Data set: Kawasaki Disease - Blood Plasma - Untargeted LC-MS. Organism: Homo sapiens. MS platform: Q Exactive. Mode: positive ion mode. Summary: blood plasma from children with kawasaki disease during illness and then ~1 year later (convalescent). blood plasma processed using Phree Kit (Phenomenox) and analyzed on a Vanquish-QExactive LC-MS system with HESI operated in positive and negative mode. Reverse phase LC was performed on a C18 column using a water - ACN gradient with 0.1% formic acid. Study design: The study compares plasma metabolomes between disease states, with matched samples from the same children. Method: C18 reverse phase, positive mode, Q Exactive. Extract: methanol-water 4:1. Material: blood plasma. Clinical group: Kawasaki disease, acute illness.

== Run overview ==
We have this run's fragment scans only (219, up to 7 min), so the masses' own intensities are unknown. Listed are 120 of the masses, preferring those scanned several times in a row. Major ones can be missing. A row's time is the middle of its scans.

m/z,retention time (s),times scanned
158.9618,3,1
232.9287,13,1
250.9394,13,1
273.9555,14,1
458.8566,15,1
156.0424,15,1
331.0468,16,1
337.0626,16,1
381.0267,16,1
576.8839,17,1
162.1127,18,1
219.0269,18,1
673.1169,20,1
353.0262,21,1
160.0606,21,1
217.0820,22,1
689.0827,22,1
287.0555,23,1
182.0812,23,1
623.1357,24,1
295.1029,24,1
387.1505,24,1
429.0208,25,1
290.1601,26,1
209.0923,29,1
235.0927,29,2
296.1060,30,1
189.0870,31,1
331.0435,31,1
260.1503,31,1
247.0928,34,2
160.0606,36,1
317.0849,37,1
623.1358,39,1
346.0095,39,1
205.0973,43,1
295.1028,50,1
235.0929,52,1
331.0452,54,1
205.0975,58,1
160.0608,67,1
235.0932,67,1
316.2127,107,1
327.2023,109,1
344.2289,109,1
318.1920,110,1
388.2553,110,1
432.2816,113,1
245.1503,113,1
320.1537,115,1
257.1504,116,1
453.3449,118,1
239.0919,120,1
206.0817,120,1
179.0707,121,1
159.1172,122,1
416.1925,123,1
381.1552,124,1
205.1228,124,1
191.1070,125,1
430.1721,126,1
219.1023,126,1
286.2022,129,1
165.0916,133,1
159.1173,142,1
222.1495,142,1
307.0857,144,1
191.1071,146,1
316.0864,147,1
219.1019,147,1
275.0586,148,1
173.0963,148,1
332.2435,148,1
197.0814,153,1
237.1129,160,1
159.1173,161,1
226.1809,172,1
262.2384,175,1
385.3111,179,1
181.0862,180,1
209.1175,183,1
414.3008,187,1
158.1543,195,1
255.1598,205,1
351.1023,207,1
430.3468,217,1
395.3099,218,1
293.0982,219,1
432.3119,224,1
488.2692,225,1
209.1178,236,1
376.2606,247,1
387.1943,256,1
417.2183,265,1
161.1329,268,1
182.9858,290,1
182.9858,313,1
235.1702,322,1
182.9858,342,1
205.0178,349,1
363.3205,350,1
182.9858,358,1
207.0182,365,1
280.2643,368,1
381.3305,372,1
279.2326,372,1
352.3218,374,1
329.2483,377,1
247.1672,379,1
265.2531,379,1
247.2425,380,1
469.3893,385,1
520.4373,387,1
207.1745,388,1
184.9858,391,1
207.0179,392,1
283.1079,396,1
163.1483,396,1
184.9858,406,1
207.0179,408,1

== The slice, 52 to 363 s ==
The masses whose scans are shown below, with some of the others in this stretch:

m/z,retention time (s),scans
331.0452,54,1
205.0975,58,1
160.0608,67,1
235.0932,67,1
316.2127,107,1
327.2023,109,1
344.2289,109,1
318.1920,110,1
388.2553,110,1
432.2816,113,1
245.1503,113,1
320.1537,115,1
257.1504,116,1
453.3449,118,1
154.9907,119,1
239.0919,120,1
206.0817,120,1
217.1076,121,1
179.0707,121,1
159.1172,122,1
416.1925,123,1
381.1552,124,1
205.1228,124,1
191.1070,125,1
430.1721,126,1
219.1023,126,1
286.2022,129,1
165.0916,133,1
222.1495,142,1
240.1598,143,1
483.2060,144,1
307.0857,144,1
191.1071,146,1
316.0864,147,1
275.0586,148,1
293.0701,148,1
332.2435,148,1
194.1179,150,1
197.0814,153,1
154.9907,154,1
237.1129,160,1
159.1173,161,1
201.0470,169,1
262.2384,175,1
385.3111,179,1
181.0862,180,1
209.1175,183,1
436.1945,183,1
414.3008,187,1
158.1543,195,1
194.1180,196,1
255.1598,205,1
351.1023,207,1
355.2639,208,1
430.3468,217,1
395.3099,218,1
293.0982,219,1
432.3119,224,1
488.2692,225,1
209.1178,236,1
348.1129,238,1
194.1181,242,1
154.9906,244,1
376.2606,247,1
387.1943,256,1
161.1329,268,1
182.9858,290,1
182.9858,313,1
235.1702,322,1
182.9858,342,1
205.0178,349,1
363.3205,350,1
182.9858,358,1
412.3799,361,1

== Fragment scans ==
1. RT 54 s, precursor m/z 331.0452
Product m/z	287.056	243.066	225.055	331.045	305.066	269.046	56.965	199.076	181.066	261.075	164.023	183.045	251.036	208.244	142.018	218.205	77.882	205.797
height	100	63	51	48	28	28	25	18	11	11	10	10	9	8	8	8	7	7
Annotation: Losses from the precursor: CO2 to 287.056. Tentative formulas, best first: C16H11O8+, score 0.89. Assuming C16H11O8+: fragments: 287.056 C15H11O6+, 269.046 C15H9O5+, 243.066 C14H11O4+, 225.055 C14H9O3+, 199.076 C13H11O2+, 183.045 C12H7O2+, 181.066 C13H9O+. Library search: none.

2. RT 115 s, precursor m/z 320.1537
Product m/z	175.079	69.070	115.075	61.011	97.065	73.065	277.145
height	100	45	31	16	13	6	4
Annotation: Tentative formulas, best first: C14H26NO5S+, score 0.82. Top candidate: [M+H]+ of C14H25NO5S. Assuming C14H26NO5S+: peaks explained: 175.079 C8H15O2S+, 115.075 C6H11O2+, 97.065 C6H9O+, 73.065 C4H9O+, 69.070 C5H9+, 61.011 C2H5S+. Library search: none.

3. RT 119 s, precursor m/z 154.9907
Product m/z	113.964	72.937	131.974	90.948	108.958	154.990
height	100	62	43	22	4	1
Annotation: Likely inorganic or metal-containing ion.

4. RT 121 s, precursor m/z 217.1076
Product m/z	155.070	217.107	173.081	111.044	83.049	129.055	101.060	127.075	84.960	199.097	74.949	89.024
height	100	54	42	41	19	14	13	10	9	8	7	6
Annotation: Tentatively Lactone G (AA-DEG), O=C1CCCCC(=O)OCCOCCO1 (C10H16O5, [M+H]+).
Possible structures for C10H16O5 [M+H]+ (probability): Lactone G (AA-DEG), O=C1CCCCC(=O)OCCOCCO1: 61%; none of these: 39%
Annotated peaks: 83.049: C5H7O+; 89.024: C3H5O3+; 101.060: C5H9O2+; 111.044: C6H7O2+; 127.075: C7H11O2+; 129.055: C6H9O3+; 155.070: C8H11O3+; 173.081: C8H13O4+; 199.097: C10H15O4+; 217.107: C10H17O5+ precursor

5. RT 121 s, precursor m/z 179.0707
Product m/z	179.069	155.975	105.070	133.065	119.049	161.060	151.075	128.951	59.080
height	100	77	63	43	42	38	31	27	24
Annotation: Ion formula C10H11O3+; adduct and structure open. May be an in-source fragment.
Annotated peaks: 105.070: C8H9+; 119.049: C8H7O+; 133.065: C9H9O+; 151.075: C9H11O2+; 161.060: C10H9O2+; 179.069: C10H11O3+ precursor

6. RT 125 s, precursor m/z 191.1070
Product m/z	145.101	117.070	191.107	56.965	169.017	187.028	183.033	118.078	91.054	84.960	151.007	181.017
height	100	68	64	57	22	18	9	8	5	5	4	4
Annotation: Likely formula C12H14O2 ([M+H]+, ion C12H15O2+). A better scan would help confirm this.
Annotated peaks: 91.054: C7H7+; 117.070: C9H9+; 145.101: C11H13+; 191.107: C12H15O2+ precursor

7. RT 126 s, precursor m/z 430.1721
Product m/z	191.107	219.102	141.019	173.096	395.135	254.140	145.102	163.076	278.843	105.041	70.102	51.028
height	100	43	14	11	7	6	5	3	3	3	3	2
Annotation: [M+NH4]+ of C19H24O10; a weak lead is CC(Cc1ccc(C(C)C(=O)OC2OC(C(=O)O)C(O)C(O)C2O)cc1)C(=O)O or something close to it.
Possible structures for C19H24O10 [M+NH4]+ (probability): CC(Cc1ccc(C(C)C(=O)OC2OC(C(=O)O)C(O)C(O)C2O)cc1)C(=O)O: 35%; CC(Cc1ccc(C(C)C(=O)O)cc1)C(=O)OC1OC(C(=O)O)C(O)C(O)C1O (in silico): 4%; none of these: 61%
Annotated peaks: 141.019: C6H5O4+; 145.102: C11H13+; 173.096: C12H13O+; 191.107: C12H15O2+; 219.102: C13H15O3+; 254.140: C13H20NO4+; 395.135: C19H23O9+

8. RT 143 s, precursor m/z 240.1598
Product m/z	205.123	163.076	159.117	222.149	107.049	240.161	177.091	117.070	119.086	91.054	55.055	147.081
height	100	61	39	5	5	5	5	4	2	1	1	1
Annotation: Likely 2-Hydroxyibuprofen, CC(C(=O)O)c1ccc(CC(C)(C)O)cc1 (C13H18O3, [M+NH4]+). Likely class: Phenylpropanoic acids.
Possible structures for C13H18O3 [M+NH4]+ (probability): 2-Hydroxyibuprofen, CC(C(=O)O)c1ccc(CC(C)(C)O)cc1: 82%; none of these: 18%
Annotated peaks: 107.049: C7H7O+; 117.070: C9H9+; 159.117: C12H15+; 163.076: C10H11O2+; 177.091: C11H13O2+; 205.123: C13H17O2+; 222.149: C13H20NO2+; 240.161: C13H22NO3+ precursor

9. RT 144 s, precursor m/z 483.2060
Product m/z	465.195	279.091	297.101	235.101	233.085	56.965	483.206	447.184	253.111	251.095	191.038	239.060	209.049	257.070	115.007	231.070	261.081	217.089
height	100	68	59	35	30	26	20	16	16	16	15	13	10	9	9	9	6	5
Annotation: Losses from the precursor: H2O to 465.195, 2 H2O to 447.184. Tentative formulas, best first: C24H35O8S+, score 0.55. Top candidate: [M+H]+ of C24H34O8S. Assuming C24H35O8S+: fragments: 465.195 C24H33O7S+, 447.184 C24H31O6S+, 297.101 C11H21O7S+, 279.091 C11H19O6S+, 261.081 C11H17O5S+, 257.070 C8H17O7S+, 253.111 C10H21O5S+, 251.095 C10H19O5S+, 239.060 C8H15O6S+, 235.101 C10H19O4S+, 233.085 C10H17O4S+, 231.070 C10H15O4S+, 217.089 C10H17O3S+, 209.049 C7H13O5S+, 191.038 C7H11O4S+. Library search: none.

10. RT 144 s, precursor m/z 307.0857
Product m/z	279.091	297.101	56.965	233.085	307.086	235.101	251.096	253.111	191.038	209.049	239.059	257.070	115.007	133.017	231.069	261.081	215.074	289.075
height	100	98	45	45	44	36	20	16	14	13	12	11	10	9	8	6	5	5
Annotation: Likely calcium adduct ion: CaC14H19O5+.

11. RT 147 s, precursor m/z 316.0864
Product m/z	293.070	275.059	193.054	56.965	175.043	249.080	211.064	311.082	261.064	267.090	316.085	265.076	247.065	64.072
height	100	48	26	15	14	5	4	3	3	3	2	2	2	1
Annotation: Likely calcium adduct ion: CaC15H18NO4+.

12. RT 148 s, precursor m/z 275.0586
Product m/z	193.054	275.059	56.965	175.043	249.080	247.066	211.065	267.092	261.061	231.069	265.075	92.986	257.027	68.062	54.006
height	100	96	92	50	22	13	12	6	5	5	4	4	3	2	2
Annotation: Likely calcium adduct ion: CaC13H15O4+.

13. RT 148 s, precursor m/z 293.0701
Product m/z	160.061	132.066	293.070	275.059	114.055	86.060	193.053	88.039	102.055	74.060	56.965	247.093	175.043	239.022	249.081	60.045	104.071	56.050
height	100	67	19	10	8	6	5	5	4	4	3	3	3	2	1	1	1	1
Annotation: Fragments with one fitting formula: 114.055 C5H8NO2+, 88.039 C3H6NO2+, 86.060 C4H8NO+. No formula scored well. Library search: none.

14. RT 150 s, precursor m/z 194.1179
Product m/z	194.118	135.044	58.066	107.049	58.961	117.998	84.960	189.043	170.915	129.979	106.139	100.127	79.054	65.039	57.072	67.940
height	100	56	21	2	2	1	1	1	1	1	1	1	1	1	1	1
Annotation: Tentatively (4-carboxyphenyl)methyl-trimethylazanium, C[N+](C)(C)Cc1ccc(C(=O)O)cc1 (C11H16NO2, [M]+).
Possible structures for C11H16NO2 [M]+ (probability): (4-carboxyphenyl)methyl-trimethylazanium, C[N+](C)(C)Cc1ccc(C(=O)O)cc1: 57%; (3-carboxyphenyl)methyl-trimethylazanium, C[N+](C)(C)Cc1cccc(C(=O)O)c1: 6%; none of these: 37%
Annotated peaks: 58.066: C3H8N+; 107.049: C7H7O+; 135.044: C8H7O2+; 194.118: C11H16NO2+ precursor

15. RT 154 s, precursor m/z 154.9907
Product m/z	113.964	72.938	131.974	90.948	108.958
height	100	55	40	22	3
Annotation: Likely inorganic or metal-containing ion.

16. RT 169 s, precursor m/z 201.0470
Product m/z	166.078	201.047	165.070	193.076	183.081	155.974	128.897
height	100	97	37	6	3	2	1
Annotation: Tentatively 4-Chlorobenzhydrol, OC(c1ccccc1)c1ccc(Cl)cc1 (C13H11ClO, [M+H-H2O]+). Likely class: Benzene and substituted derivatives.
Possible structures for C13H11ClO [M+H-H2O]+ (probability): 4-Chlorobenzhydrol, OC(c1ccccc1)c1ccc(Cl)cc1: 56%; none of these: 44%
Annotated peaks: 165.070: C13H9+; 166.078: C13H10+•; 201.047: C13H10Cl+ precursor

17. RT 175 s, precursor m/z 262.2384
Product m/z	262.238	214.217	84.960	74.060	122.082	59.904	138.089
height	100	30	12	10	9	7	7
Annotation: Likely formula C14H31NO3 ([M+H]+, ion C14H32NO3+). A better scan would help confirm this.
Possible structures for C14H31NO3 [M+H]+ (probability): N,N-bis(2-hydroxyethyl)decan-1-amine oxide, CCCCCCCCCC[N+]([O-])(CCO)CCO: 16%; none of these: 84%
Annotated peaks: 74.060: C3H8NO+; 122.082: C4H12NO3+; 214.217: C13H28NO+; 262.238: C14H32NO3+ precursor

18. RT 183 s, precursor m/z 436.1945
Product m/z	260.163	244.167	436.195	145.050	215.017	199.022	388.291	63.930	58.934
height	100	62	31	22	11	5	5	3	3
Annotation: Losses from the precursor: C6H8O6 to 260.163. Tentative formulas, best first: C20H31NNaO8+, score 0.27. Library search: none.

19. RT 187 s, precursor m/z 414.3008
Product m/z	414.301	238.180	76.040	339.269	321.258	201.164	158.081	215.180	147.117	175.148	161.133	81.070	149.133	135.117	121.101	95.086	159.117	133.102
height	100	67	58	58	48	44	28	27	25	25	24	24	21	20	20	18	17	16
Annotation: Likely Glycoursodeoxycholic acid, CC(CCC(=O)NCC(=O)O)C1CCC2C3C(O)CC4CC(O)CCC4(C)C3CCC12C (C26H43NO5, [M+H-2H2O]+). Likely class: Steroids and steroid derivatives.
Possible structures for C26H43NO5 [M+H-2H2O]+ (probability): Glycoursodeoxycholic acid, CC(CCC(=O)NCC(=O)O)C1CCC2C3C(O)CC4CC(O)CCC4(C)C3CCC12C: 82%; glycodeoxycholic acid, CC(CCC(=O)NCC(=O)O)C1CCC2C3CCC4CC(O)CCC4(C)C3CC(O)C12C: 3%; Glycohyodeoxycholic acid, CC(CCC(=O)NCC(=O)O)C1CCC2C3CC(O)C4CC(O)CCC4(C)C3CCC12C: 3%; none of these: 12%
Annotated peaks: 76.040: C2H6NO2+; 81.070: C6H9+; 95.086: C7H11+; 121.101: C9H13+; 133.102: C10H13+; 135.117: C10H15+; 147.117: C11H15+; 149.133: C11H17+; 158.081: C7H12NO3+; 159.117: C12H15+; 161.133: C12H17+; 175.148: C13H19+; 201.164: C15H21+; 215.180: C16H23+; 238.180: C14H24NO2+; 321.258: C24H33+; 339.269: C24H35O+; 414.301: C26H40NO3+ precursor

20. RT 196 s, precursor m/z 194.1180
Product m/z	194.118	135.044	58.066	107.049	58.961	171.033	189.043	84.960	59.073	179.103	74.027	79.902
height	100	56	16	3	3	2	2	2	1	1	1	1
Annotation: Tentatively (4-carboxyphenyl)methyl-trimethylazanium, C[N+](C)(C)Cc1ccc(C(=O)O)cc1 (C11H16NO2, [M]+).
Possible structures for C11H16NO2 [M]+ (probability): (4-carboxyphenyl)methyl-trimethylazanium, C[N+](C)(C)Cc1ccc(C(=O)O)cc1: 57%; (3-carboxyphenyl)methyl-trimethylazanium, C[N+](C)(C)Cc1cccc(C(=O)O)c1: 6%; none of these: 37%
Annotated peaks: 58.066: C3H8N+; 107.049: C7H7O+; 135.044: C8H7O2+; 194.118: C11H16NO2+ precursor

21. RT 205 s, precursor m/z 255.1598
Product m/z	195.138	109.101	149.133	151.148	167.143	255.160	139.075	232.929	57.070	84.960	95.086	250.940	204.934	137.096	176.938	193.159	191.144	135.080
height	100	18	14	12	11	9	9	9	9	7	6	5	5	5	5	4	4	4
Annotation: Likely formula C14H22O4 ([M+H]+, ion C14H23O4+).
Annotated peaks: 57.070: C4H9+; 95.086: C7H11+; 109.101: C8H13+; 137.096: C9H13O+; 139.075: C8H11O2+; 149.133: C11H17+; 151.148: C11H19+; 167.143: C11H19O+; 191.144: C13H19O+; 193.159: C13H21O+; 195.138: C12H19O2+; 255.160: C14H23O4+ precursor

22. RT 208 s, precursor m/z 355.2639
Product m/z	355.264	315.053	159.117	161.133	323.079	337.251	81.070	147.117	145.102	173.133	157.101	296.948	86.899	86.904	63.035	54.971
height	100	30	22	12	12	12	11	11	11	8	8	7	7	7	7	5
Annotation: Best ion formula, uncertain: C24H35O2+.
Annotated peaks: 81.070: C6H9+; 145.102: C11H13+; 147.117: C11H15+; 157.101: C12H13+; 159.117: C12H15+; 161.133: C12H17+; 173.133: C13H17+; 337.251: C24H33O+; 355.264: C24H35O2+ precursor

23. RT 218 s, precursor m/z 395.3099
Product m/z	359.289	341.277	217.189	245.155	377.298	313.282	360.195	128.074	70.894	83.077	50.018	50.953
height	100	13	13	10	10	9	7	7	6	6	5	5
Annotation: Losses from the precursor: H2O to 377.298, 2 H2O to 359.289, 3 H2O to 341.277. No formula scored well. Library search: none.

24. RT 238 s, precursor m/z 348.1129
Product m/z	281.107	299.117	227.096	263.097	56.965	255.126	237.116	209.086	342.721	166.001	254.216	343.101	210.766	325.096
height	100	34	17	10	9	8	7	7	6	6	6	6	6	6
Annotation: Likely metal adduct ion.

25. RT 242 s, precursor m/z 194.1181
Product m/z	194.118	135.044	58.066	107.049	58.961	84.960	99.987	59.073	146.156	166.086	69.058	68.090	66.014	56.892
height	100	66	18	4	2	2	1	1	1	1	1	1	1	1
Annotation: Tentatively (4-carboxyphenyl)methyl-trimethylazanium, C[N+](C)(C)Cc1ccc(C(=O)O)cc1 (C11H16NO2, [M]+).
Possible structures for C11H16NO2 [M]+ (probability): (4-carboxyphenyl)methyl-trimethylazanium, C[N+](C)(C)Cc1ccc(C(=O)O)cc1: 57%; (3-carboxyphenyl)methyl-trimethylazanium, C[N+](C)(C)Cc1cccc(C(=O)O)c1: 6%; none of these: 37%
Annotated peaks: 58.066: C3H8N+; 107.049: C7H7O+; 135.044: C8H7O2+; 194.118: C11H16NO2+ precursor

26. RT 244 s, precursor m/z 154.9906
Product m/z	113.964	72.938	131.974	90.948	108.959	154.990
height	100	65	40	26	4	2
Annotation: Likely inorganic or metal-containing ion.

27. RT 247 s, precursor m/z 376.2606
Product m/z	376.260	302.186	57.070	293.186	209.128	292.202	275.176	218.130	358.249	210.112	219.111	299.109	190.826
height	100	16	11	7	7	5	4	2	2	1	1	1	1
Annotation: Likely CC(C)(C)C(=O)Nc1cc(NC(=O)C(C)(C)C)cc(NC(=O)C(C)(C)C)c1 (C21H33N3O3, [M+H]+).
Possible structures for C21H33N3O3 [M+H]+ (probability): CC(C)(C)C(=O)Nc1cc(NC(=O)C(C)(C)C)cc(NC(=O)C(C)(C)C)c1: 75%; none of these: 25%
Annotated peaks: 57.070: C4H9+; 209.128: C11H17N2O2+; 210.112: C11H16NO3+; 218.130: C12H16N3O+; 275.176: C16H23N2O2+; 292.202: C16H26N3O2+; 293.186: C16H25N2O3+; 302.186: C17H24N3O2+; 358.249: C21H32N3O2+; 376.260: C21H34N3O3+ precursor

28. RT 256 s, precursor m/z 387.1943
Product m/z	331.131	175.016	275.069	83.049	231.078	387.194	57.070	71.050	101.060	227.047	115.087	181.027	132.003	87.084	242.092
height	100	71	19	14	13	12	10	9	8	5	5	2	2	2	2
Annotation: Best ion formula, uncertain: C21H27N2O5+.
Annotated peaks: 57.070: C4H9+; 71.050: C4H7O+; 83.049: C5H7O+; 101.060: C5H9O2+; 115.087: C5H11N2O+; 331.131: C17H19N2O5+; 387.194: C21H27N2O5+ precursor

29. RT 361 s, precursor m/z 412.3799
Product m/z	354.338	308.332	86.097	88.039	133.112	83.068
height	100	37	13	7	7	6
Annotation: Likely formula C25H49NO3 ([M+H]+, ion C25H50NO3+).
Annotated peaks: 86.097: C5H12N+; 88.039: C3H6NO2+; 308.332: C21H42N+; 354.338: C22H44NO2+

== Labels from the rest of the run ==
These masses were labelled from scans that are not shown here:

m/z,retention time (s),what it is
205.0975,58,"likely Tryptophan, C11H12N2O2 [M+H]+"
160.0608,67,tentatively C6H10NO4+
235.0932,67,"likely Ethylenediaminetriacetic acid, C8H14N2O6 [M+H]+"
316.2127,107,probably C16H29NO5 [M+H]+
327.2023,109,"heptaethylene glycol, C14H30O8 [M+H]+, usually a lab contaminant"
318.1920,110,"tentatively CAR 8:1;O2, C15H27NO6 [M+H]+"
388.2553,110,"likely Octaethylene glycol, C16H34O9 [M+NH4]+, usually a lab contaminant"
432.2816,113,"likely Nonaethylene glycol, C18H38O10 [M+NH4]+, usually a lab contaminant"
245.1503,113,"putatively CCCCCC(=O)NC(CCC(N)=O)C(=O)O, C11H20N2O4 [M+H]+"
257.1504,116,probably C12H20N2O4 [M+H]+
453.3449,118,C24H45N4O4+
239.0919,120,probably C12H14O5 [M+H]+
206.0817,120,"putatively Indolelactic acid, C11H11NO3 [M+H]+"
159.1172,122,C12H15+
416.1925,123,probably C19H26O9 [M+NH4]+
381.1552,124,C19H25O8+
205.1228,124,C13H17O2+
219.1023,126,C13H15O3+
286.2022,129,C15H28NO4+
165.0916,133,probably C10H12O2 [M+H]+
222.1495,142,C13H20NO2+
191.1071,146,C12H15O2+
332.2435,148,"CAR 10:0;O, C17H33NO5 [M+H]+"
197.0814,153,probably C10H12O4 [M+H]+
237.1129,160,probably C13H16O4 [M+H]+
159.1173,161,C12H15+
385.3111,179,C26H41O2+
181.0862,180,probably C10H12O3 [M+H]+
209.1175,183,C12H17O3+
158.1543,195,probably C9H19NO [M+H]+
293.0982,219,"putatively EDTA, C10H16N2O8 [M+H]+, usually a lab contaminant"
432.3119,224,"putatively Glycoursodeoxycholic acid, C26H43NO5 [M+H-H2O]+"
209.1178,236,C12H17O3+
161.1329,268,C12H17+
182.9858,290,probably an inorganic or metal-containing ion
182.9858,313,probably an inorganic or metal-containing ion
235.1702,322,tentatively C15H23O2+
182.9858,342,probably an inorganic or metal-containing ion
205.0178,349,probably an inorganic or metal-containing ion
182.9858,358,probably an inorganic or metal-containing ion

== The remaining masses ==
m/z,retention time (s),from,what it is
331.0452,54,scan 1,unlabelled
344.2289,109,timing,"probably [M+NH4]+ of the molecule that gives 327.2023 (heptaethylene glycol), usually a lab contaminant"
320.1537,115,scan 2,unlabelled
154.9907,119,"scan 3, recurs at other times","probably an inorganic or metal-containing ion (perhaps background, or a peak's tail)"
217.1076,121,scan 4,"tentatively Lactone G (AA-DEG), C10H16O5 [M+H]+, usually a lab contaminant"
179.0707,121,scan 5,C10H11O3+
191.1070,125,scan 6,probably C12H14O2 [M+H]+
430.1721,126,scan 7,"tentatively CC(Cc1ccc(C(C)C(=O)OC2OC(C(=O)O)C(O)C(O)C2O)cc1)C(=O)O or an isomer, C19H24O10 [M+NH4]+"
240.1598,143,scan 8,"likely 2-Hydroxyibuprofen, C13H18O3 [M+NH4]+"
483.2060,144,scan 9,unlabelled
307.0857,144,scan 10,probably a calcium adduct ion
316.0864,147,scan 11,probably a calcium adduct ion
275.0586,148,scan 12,probably a calcium adduct ion
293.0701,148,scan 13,unlabelled
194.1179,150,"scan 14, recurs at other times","tentatively (4-carboxyphenyl)methyl-trimethylazanium, C11H16NO2 [M]+, usually a lab contaminant (perhaps background, or a peak's tail)"
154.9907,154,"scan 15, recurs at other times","probably an inorganic or metal-containing ion (perhaps background, or a peak's tail)"
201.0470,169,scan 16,"tentatively 4-Chlorobenzhydrol, C13H11ClO [M+H-H2O]+"
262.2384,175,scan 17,probably C14H31NO3 [M+H]+
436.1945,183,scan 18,unlabelled
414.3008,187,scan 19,"likely Glycoursodeoxycholic acid, C26H43NO5 [M+H-2H2O]+"
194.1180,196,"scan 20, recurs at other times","tentatively (4-carboxyphenyl)methyl-trimethylazanium, C11H16NO2 [M]+, usually a lab contaminant (perhaps background, or a peak's tail)"
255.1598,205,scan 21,probably C14H22O4 [M+H]+
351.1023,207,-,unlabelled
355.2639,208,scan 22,tentatively C24H35O2+
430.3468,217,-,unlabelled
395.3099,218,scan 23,unlabelled
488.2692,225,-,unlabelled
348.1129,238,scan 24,probably a metal adduct ion
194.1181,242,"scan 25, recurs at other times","tentatively (4-carboxyphenyl)methyl-trimethylazanium, C11H16NO2 [M]+, usually a lab contaminant (perhaps background, or a peak's tail)"
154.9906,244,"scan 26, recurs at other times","probably an inorganic or metal-containing ion (perhaps background, or a peak's tail)"
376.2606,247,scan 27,"likely CC(C)(C)C(=O)Nc1cc(NC(=O)C(C)(C)C)cc(NC(=O)C(C)(C)C)c1, C21H33N3O3 [M+H]+, usually a lab contaminant"
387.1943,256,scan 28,tentatively C21H27N2O5+
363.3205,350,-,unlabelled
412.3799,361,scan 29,probably C25H49NO3 [M+H]+

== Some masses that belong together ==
- At 109 s, 2 masses probably come from one molecule, heptaethylene glycol (C14H30O8), usually a lab contaminant: 327.2023 [M+H]+ and 344.2289 [M+NH4]+.